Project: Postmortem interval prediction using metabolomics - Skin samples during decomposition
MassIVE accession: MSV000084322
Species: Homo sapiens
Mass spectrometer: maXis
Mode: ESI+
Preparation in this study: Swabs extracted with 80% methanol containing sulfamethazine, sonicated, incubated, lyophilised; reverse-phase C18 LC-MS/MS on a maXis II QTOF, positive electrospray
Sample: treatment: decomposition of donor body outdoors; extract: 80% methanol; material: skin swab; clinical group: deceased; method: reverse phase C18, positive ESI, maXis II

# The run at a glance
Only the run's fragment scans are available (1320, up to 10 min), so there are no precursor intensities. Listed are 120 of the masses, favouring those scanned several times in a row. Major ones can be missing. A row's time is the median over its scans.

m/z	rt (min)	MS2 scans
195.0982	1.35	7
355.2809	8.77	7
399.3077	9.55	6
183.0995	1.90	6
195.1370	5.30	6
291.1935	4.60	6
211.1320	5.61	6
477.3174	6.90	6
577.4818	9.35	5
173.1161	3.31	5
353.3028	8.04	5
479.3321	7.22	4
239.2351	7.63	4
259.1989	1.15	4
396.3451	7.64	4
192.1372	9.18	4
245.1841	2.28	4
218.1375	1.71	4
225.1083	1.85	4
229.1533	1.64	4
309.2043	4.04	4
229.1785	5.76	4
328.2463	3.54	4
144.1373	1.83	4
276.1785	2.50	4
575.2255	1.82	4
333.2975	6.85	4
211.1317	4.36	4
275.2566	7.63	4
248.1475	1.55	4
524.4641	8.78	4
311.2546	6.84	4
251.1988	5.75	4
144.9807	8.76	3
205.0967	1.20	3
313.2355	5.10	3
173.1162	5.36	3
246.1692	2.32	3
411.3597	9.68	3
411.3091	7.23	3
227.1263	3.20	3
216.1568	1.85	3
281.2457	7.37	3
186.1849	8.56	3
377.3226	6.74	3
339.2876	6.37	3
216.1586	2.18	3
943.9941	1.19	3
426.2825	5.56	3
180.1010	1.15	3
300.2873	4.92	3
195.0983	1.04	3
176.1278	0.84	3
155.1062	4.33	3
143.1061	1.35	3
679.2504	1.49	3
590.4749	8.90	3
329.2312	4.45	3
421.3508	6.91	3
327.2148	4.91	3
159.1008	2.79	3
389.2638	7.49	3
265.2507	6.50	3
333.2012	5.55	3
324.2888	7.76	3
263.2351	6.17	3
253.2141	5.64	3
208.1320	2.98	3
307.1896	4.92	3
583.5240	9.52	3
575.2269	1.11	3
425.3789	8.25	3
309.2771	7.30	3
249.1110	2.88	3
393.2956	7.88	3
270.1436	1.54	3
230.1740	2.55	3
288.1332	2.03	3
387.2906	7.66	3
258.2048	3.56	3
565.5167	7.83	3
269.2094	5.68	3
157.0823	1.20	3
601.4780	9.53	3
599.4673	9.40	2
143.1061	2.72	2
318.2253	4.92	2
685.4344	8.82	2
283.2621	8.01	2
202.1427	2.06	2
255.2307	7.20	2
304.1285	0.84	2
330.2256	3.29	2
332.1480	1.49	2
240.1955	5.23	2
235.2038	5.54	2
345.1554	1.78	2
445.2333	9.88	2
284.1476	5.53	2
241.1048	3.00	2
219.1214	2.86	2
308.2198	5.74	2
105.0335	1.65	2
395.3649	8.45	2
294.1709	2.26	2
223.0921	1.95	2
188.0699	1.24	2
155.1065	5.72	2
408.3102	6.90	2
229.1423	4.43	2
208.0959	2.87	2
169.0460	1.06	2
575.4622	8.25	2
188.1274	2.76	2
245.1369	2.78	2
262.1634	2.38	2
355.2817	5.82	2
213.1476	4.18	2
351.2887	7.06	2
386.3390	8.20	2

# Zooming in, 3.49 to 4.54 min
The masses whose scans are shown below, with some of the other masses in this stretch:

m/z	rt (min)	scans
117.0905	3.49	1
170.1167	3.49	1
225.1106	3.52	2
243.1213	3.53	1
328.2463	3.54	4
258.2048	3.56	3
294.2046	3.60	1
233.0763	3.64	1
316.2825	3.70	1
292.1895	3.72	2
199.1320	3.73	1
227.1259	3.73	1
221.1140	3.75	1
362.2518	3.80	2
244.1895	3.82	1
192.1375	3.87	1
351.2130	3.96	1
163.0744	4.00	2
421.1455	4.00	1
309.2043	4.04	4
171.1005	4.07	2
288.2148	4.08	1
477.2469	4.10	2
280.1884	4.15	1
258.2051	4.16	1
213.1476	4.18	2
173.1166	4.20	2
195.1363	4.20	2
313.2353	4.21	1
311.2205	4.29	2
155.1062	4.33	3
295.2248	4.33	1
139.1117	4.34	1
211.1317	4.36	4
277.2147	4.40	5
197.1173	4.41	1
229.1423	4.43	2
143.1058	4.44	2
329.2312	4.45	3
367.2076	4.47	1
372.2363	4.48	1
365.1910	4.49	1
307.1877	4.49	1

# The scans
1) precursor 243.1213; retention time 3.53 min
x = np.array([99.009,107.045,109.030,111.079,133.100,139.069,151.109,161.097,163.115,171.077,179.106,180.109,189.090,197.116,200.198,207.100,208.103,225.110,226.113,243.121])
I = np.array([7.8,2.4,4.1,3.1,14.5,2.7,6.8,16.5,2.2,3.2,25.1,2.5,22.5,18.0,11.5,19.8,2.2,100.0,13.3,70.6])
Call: Tentatively the lipid FA 12:3;O3 (C12H18O5, [M+H]+).
Peak assignments: 99.009 C4H3O3+; 109.030 C6H5O2+; 133.100 C10H13+; 161.097 C11H13O+; 179.106 C11H15O2+ (CH2O2 + H2O lost); 189.090 C12H13O2+ (3 H2O lost); 197.116 C11H17O3+ (CH2O2 lost); 207.100 C12H15O3+ (2 H2O lost); 225.110 C12H17O4+ (H2O lost); 243.121 precursor

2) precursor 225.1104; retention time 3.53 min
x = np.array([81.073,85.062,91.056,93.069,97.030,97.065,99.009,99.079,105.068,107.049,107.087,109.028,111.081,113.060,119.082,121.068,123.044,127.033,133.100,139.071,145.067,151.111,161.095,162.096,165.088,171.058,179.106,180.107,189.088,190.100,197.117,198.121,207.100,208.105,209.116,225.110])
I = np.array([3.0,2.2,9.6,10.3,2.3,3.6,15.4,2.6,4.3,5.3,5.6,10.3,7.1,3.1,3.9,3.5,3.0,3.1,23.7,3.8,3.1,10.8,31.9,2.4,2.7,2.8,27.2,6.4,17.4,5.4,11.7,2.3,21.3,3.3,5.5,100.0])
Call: Elutes with scan 1, and the two masses fit one molecule, C12H18O5, as [M+H]+ there and [M+H-H2O]+ here. The ion is then C12H17O4+.
Peak assignments: 91.056 C7H7+; 93.069 C7H9+; 97.030 C5H5O2+; 97.065 C6H9O+; 99.009 C4H3O3+; 99.079 C6H11O+; 107.049 C7H7O+; 107.087 C8H11+; 109.028 C6H5O2+; 111.081 C7H11O+; 113.060 C6H9O2+; 123.044 C7H7O2+; 133.100 C10H13+ (C2H4O4 lost); 151.111 C10H15O+ (C2H2O3 lost); 161.095 C11H13O+ (CH2O2 + H2O lost); 179.106 C11H15O2+ (CH2O2 lost); 197.117 C11H17O3+ (CO lost); 207.100 C12H15O3+ (H2O lost); 225.110 precursor

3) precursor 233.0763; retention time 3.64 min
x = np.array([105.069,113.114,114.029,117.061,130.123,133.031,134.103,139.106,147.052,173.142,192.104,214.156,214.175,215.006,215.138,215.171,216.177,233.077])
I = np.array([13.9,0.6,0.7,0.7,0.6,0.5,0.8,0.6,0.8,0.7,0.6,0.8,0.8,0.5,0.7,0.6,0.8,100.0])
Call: Ion formula probably C11H14NaO4+. Another ion of the same compound would help confirm this.

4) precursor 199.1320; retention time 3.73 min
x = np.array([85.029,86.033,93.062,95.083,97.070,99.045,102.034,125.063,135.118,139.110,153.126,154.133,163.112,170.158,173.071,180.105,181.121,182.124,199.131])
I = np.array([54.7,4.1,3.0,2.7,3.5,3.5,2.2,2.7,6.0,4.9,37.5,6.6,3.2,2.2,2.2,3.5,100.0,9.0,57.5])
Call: C11H19O3+; most likely C11H18O3 as [M+H]+. No structure assigned.
Possible structures for C11H18O3 [M+H]+ (probability): 4-(4-methylcyclohexyl)-4-oxobutanoic acid, CC1CCC(C(=O)CCC(=O)O)CC1, p=0.13; 2-hexyl-6-methyl-1,3-dioxin-4-one, CCCCCCC1OC(=O)C=C(C)O1, p=0.07; CCCCCC(=O)CC1CCC(=O)O1 (in silico), p=0.03; other, p=0.77
Peak assignments: 85.029 C4H5O2+; 135.118 C10H15+ (CH2O2 + H2O lost); 139.110 C9H15O+ (C2H4O2 lost); 153.126 C10H17O+ (CH2O2 lost); 181.121 C11H17O2+ (H2O lost); 199.131 precursor

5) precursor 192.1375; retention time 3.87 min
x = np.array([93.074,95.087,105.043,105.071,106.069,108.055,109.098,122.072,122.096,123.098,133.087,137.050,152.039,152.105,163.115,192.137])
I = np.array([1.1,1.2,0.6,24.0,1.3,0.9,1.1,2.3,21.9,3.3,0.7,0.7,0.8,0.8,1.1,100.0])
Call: C12H18NO+; most likely C12H17NO as [M+H]+. No structure assigned.
Possible structures for C12H17NO [M+H]+ (probability): N-Phenethylisobutyramide, CC(C)C(=O)NCCc1ccccc1, p=0.24; C4 0 N-Acyl 2-phenylethylamine, CCCC(=O)NCCc1ccccc1, p=0.13; other, p=0.63
Peak assignments: 95.087 C7H11+ (C5H7NO lost); 105.071 C8H9+ (C4H9NO lost); 122.096 C8H12N+ (C4H6O lost); 192.137 precursor

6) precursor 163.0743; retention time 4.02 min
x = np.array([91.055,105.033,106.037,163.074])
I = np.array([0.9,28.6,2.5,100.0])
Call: Composition C10H11O2+; not identified further.
Possible structures (probability): Allyl benzoate, C=CCOC(=O)c1ccccc1 as [M+H]+, p=0.38; Benzoylacetone, CC(=O)CC(=O)c1ccccc1 as [M+H]+, p=0.11; 3-hydroxypropyl benzoate, O=C(OCCCO)c1ccccc1 as [M+H-H2O]+, p=0.06; other, p=0.45
Peak assignments: 105.033 C7H5O+ (C3H6O lost); 163.074 precursor

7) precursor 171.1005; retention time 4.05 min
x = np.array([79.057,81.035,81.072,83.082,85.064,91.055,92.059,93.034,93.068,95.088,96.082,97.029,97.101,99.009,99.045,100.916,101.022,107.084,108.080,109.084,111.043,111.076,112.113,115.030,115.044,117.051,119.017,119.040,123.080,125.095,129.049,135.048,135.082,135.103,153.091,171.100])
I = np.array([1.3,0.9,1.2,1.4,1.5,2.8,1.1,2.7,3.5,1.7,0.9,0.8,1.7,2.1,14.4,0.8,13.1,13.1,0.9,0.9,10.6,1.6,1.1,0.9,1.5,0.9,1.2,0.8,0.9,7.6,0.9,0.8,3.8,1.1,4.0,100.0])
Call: Composition C9H15O3+; not identified further.
Peak assignments: 81.035 C5H5O+ (C4H10O2 lost); 85.064 C5H9O+ (C4H6O2 lost); 91.055 C7H7+; 93.034 C6H5O+; 97.029 C5H5O2+ (C4H10O lost); 97.101 C7H13+ (C2H2O3 lost); 99.009 C4H3O3+ (C5H12 lost); 99.045 C5H7O2+ (C4H8O lost); 101.022 C4H5O3+ (C5H10 lost); 107.084 C8H11+ (CH2O2 + H2O lost); 111.043 C6H7O2+ (C3H8O lost); 123.080 C8H11O+ (CH4O2 lost); 125.095 C8H13O+ (CH2O2 lost); 153.091 C9H13O2+ (H2O lost); 171.100 precursor

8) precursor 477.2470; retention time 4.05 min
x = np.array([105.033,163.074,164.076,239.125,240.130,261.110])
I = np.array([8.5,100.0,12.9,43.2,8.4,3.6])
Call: Composition C26H37O8+; not identified further. Class: Benzene and substituted derivatives.
Peak assignments: 105.033 C7H5O+; 163.074 C10H11O2+; 239.125 C13H19O4+

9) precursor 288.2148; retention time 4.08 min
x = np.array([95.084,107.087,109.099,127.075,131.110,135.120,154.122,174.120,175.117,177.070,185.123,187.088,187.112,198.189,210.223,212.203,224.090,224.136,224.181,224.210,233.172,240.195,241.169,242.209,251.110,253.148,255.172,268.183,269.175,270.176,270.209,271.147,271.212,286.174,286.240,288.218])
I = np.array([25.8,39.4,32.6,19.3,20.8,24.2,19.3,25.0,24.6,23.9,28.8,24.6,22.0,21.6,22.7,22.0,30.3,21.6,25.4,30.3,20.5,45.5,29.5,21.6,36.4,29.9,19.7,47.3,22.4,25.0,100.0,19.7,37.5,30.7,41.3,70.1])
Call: Ion formula probably C15H30NO4+. Some main peaks are unassigned, so the spectrum may be mixed.

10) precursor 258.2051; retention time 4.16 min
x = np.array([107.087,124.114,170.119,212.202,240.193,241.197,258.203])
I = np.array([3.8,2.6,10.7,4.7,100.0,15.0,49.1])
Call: C14H28NO3+; most likely C14H27NO3 as [M+H]+. No structure assigned.
Possible structures for C14H27NO3 [M+H]+ (probability): CC1NC(CCCCCCCC(=O)O)CCC1O, p=0.20; other, p=0.80
Peak assignments: 170.119 C9H16NO2+ (C5H12O lost); 212.202 C13H26NO+ (CH2O2 lost); 240.193 C14H26NO2+ (H2O lost)

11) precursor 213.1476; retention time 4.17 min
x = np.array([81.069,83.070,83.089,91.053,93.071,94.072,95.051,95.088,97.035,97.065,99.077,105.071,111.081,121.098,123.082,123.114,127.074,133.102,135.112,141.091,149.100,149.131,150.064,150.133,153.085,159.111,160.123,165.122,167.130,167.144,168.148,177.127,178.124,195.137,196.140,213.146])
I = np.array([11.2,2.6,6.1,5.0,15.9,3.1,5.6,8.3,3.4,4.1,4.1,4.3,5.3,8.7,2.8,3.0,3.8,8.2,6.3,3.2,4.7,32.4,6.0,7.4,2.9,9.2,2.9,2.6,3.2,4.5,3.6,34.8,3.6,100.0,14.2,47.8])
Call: Composition C12H21O3+; not identified further.
Peak assignments: 81.069 C6H9+; 91.053 C7H7+; 93.071 C7H9+; 95.051 C6H7O+; 97.065 C6H9O+; 105.071 C8H9+; 111.081 C7H11O+; 133.102 C10H13+; 149.131 C11H17+ (CH2O2 + H2O lost); 167.144 C11H19O+ (CH2O2 lost); 177.127 C12H17O+ (2 H2O lost); 195.137 C12H19O2+ (H2O lost)

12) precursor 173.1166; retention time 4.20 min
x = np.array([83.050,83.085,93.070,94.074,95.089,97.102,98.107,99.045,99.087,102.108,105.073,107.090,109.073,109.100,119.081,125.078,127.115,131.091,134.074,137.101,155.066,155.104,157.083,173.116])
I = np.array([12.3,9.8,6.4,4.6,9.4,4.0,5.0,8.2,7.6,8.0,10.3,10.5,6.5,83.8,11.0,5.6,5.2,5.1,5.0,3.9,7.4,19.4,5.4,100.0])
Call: C9H17O3+; most likely C9H16O3 as [M+H]+. No structure assigned.
Possible structures for C9H16O3 [M+H]+ (probability): 3-hydroxy-2,5-dimethylcyclohexane-1-carboxylic acid, CC1CC(O)C(C)C(C(=O)O)C1, p=0.06; 5-(1-hydroxy-2-methylpropan-2-yl)-3-methyloxolan-2-one, CC1CC(C(C)(C)CO)OC1=O, p=0.05; other, p=0.89
Peak assignments: 83.050 C5H7O+ (C4H10O2 lost); 83.085 C6H11+ (C3H6O3 lost); 93.070 C7H9+; 97.102 C7H13+ (C2H4O3 lost); 99.045 C5H7O2+ (C4H10O lost); 109.100 C8H13+ (CH2O2 + H2O lost); 173.116 precursor

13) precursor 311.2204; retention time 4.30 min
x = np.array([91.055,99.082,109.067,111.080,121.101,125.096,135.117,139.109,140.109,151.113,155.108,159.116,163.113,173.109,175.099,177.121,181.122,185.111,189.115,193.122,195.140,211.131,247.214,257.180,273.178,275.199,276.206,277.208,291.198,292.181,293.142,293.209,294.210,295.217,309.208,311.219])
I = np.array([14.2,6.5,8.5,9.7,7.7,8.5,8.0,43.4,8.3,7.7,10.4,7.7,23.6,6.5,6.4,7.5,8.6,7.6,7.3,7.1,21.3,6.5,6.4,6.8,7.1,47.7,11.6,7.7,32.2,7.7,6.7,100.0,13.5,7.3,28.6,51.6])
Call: Composition C18H31O4+; not identified further.
Peak assignments: 91.055 C7H7+; 99.082 C6H11O+; 111.080 C7H11O+; 121.101 C9H13+; 125.096 C8H13O+; 135.117 C10H15+; 151.113 C10H15O+; 155.108 C9H15O2+; 159.116 C12H15+; 163.113 C11H15O+; 181.122 C11H17O2+; 193.122 C12H17O2+; 195.140 C12H19O2+; 211.131 C12H19O3+; 275.199 C18H27O2+ (2 H2O lost); 293.209 C18H29O3+ (H2O lost); 311.219 precursor

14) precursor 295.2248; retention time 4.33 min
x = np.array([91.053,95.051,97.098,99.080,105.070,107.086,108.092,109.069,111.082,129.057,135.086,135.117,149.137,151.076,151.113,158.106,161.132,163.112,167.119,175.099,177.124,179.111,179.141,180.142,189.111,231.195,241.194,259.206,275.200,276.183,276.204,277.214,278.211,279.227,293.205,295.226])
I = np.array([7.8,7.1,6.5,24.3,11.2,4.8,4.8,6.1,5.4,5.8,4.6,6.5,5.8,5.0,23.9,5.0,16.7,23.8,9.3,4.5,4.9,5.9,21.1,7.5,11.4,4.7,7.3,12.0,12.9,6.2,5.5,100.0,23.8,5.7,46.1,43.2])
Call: Composition C18H31O3+; not identified further.
Peak assignments: 91.053 C7H7+; 99.080 C6H11O+; 105.070 C8H9+; 107.086 C8H11+; 111.082 C7H11O+; 135.117 C10H15+; 151.076 C9H11O2+; 151.113 C10H15O+; 161.132 C12H17+; 163.112 C11H15O+; 231.195 C13H27O3+ (C5H4 lost); 241.194 C18H25+ (3 H2O lost); 259.206 C18H27O+ (2 H2O lost); 277.214 C18H29O2+ (H2O lost); 295.226 precursor

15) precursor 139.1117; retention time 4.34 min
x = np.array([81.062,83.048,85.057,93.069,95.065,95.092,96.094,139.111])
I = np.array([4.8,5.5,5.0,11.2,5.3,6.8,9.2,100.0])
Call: Composition C9H15O+; not identified further.
Possible structures for C9H14O [M+H]+ (probability): Isophorone, CC1=CC(=O)CC(C)(C)C1, p=0.17; other, p=0.83
Peak assignments: 83.048 C5H7O+ (C4H8 lost); 93.069 C7H9+ (C2H6O lost); 139.111 precursor

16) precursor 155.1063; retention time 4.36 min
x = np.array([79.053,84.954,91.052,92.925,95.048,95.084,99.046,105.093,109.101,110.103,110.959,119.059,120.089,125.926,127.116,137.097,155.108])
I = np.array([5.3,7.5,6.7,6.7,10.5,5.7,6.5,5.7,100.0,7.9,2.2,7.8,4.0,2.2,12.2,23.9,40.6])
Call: C9H15O2+; most likely C9H14O2 as [M+H]+. No structure assigned.
Possible structures for C9H14O2 [M+H]+ (probability): 2-nonen-4-olide, CCCCCC1C=CC(=O)O1, p=0.43; 2-butan-2-yl-2,3-dihydropyran-6-one, CCC(C)C1CC=CC(=O)O1, p=0.05; 2-butyl-3-methyl-2H-furan-5-one, CCCCC1OC(=O)C=C1C, p=0.03; other, p=0.49
Peak assignments: 79.053 C6H7+ (C3H8O2 lost); 95.048 C6H7O+ (C3H8O lost); 95.084 C7H11+ (C2H4O2 lost); 99.046 C5H7O2+ (C4H8 lost); 105.093 C5H13O2+ (C4H2 lost); 109.101 C8H13+ (CH2O2 lost); 137.097 C9H13O+ (H2O lost); 155.108 precursor

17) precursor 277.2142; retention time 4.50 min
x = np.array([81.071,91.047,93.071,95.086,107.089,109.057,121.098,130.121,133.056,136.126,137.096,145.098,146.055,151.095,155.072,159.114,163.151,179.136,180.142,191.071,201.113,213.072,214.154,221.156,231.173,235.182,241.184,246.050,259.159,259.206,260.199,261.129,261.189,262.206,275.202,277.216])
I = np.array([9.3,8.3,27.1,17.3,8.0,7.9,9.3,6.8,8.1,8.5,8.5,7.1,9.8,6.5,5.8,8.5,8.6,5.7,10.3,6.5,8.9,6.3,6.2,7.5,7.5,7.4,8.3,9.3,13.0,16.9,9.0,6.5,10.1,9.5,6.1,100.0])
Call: Ion formula probably C18H29O2+.

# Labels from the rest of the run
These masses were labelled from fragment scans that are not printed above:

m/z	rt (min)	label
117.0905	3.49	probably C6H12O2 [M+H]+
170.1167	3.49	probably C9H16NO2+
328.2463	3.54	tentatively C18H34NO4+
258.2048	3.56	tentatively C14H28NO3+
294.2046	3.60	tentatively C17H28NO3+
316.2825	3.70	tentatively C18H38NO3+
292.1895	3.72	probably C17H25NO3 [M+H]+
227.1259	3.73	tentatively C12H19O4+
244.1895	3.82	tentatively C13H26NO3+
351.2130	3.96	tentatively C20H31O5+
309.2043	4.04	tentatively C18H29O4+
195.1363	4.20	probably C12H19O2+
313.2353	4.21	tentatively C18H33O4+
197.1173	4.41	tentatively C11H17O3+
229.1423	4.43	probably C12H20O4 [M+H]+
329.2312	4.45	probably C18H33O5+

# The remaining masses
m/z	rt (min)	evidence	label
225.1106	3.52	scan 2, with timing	probably [M+H-H2O]+ of the molecule that gives 243.1213 (tentatively FA 12:3;O3)
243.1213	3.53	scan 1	tentatively FA 12:3;O3, C12H18O5 [M+H]+
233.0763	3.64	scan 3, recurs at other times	tentatively C11H14NaO4+ (perhaps background, or a peak's tail)
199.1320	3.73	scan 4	probably C11H18O3 [M+H]+
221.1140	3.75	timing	probably [M+Na]+ of the molecule that gives 199.1320 (C11H18O3)
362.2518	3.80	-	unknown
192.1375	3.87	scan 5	probably C12H17NO [M+H]+
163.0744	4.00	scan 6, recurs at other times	C10H11O2+ (perhaps background, or a peak's tail)
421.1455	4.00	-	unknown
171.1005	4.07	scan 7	C9H15O3+
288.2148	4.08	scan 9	tentatively C15H30NO4+ (the spectrum may be mixed)
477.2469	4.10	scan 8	C26H37O8+
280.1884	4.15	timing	probably [M+Na]+ of the molecule that gives 258.2051 (C14H27NO3)
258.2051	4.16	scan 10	probably C14H27NO3 [M+H]+
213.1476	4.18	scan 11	C12H21O3+
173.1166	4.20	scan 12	probably C9H16O3 [M+H]+
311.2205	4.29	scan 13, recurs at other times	C18H31O4+ (perhaps background, or a peak's tail)
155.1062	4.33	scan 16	probably C9H14O2 [M+H]+
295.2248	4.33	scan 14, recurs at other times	C18H31O3+ (perhaps background, or a peak's tail)
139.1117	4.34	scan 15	C9H15O+
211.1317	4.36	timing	probably [M+H-H2O]+ of the molecule that gives 229.1423 (C12H20O4)
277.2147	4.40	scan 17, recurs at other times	tentatively C18H29O2+ (perhaps background, or a peak's tail)
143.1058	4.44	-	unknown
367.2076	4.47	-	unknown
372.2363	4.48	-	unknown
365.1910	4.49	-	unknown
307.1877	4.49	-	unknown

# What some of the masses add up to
- At 3.53 min, 2 masses probably come from one molecule, tentatively FA 12:3;O3 (C12H18O5): 243.1213 [M+H]+ and 225.1106 [M+H-H2O]+.
- At 3.73 min, 2 masses probably come from one molecule, C11H18O3: 199.1320 [M+H]+ and 221.1140 [M+Na]+.
- At 4.16 min, 2 masses probably come from one molecule, C14H27NO3: 258.2051 [M+H]+ and 280.1884 [M+Na]+.
- At 4.43 min, 2 masses probably come from one molecule, C12H20O4: 229.1423 [M+H]+ and 211.1317 [M+H-H2O]+.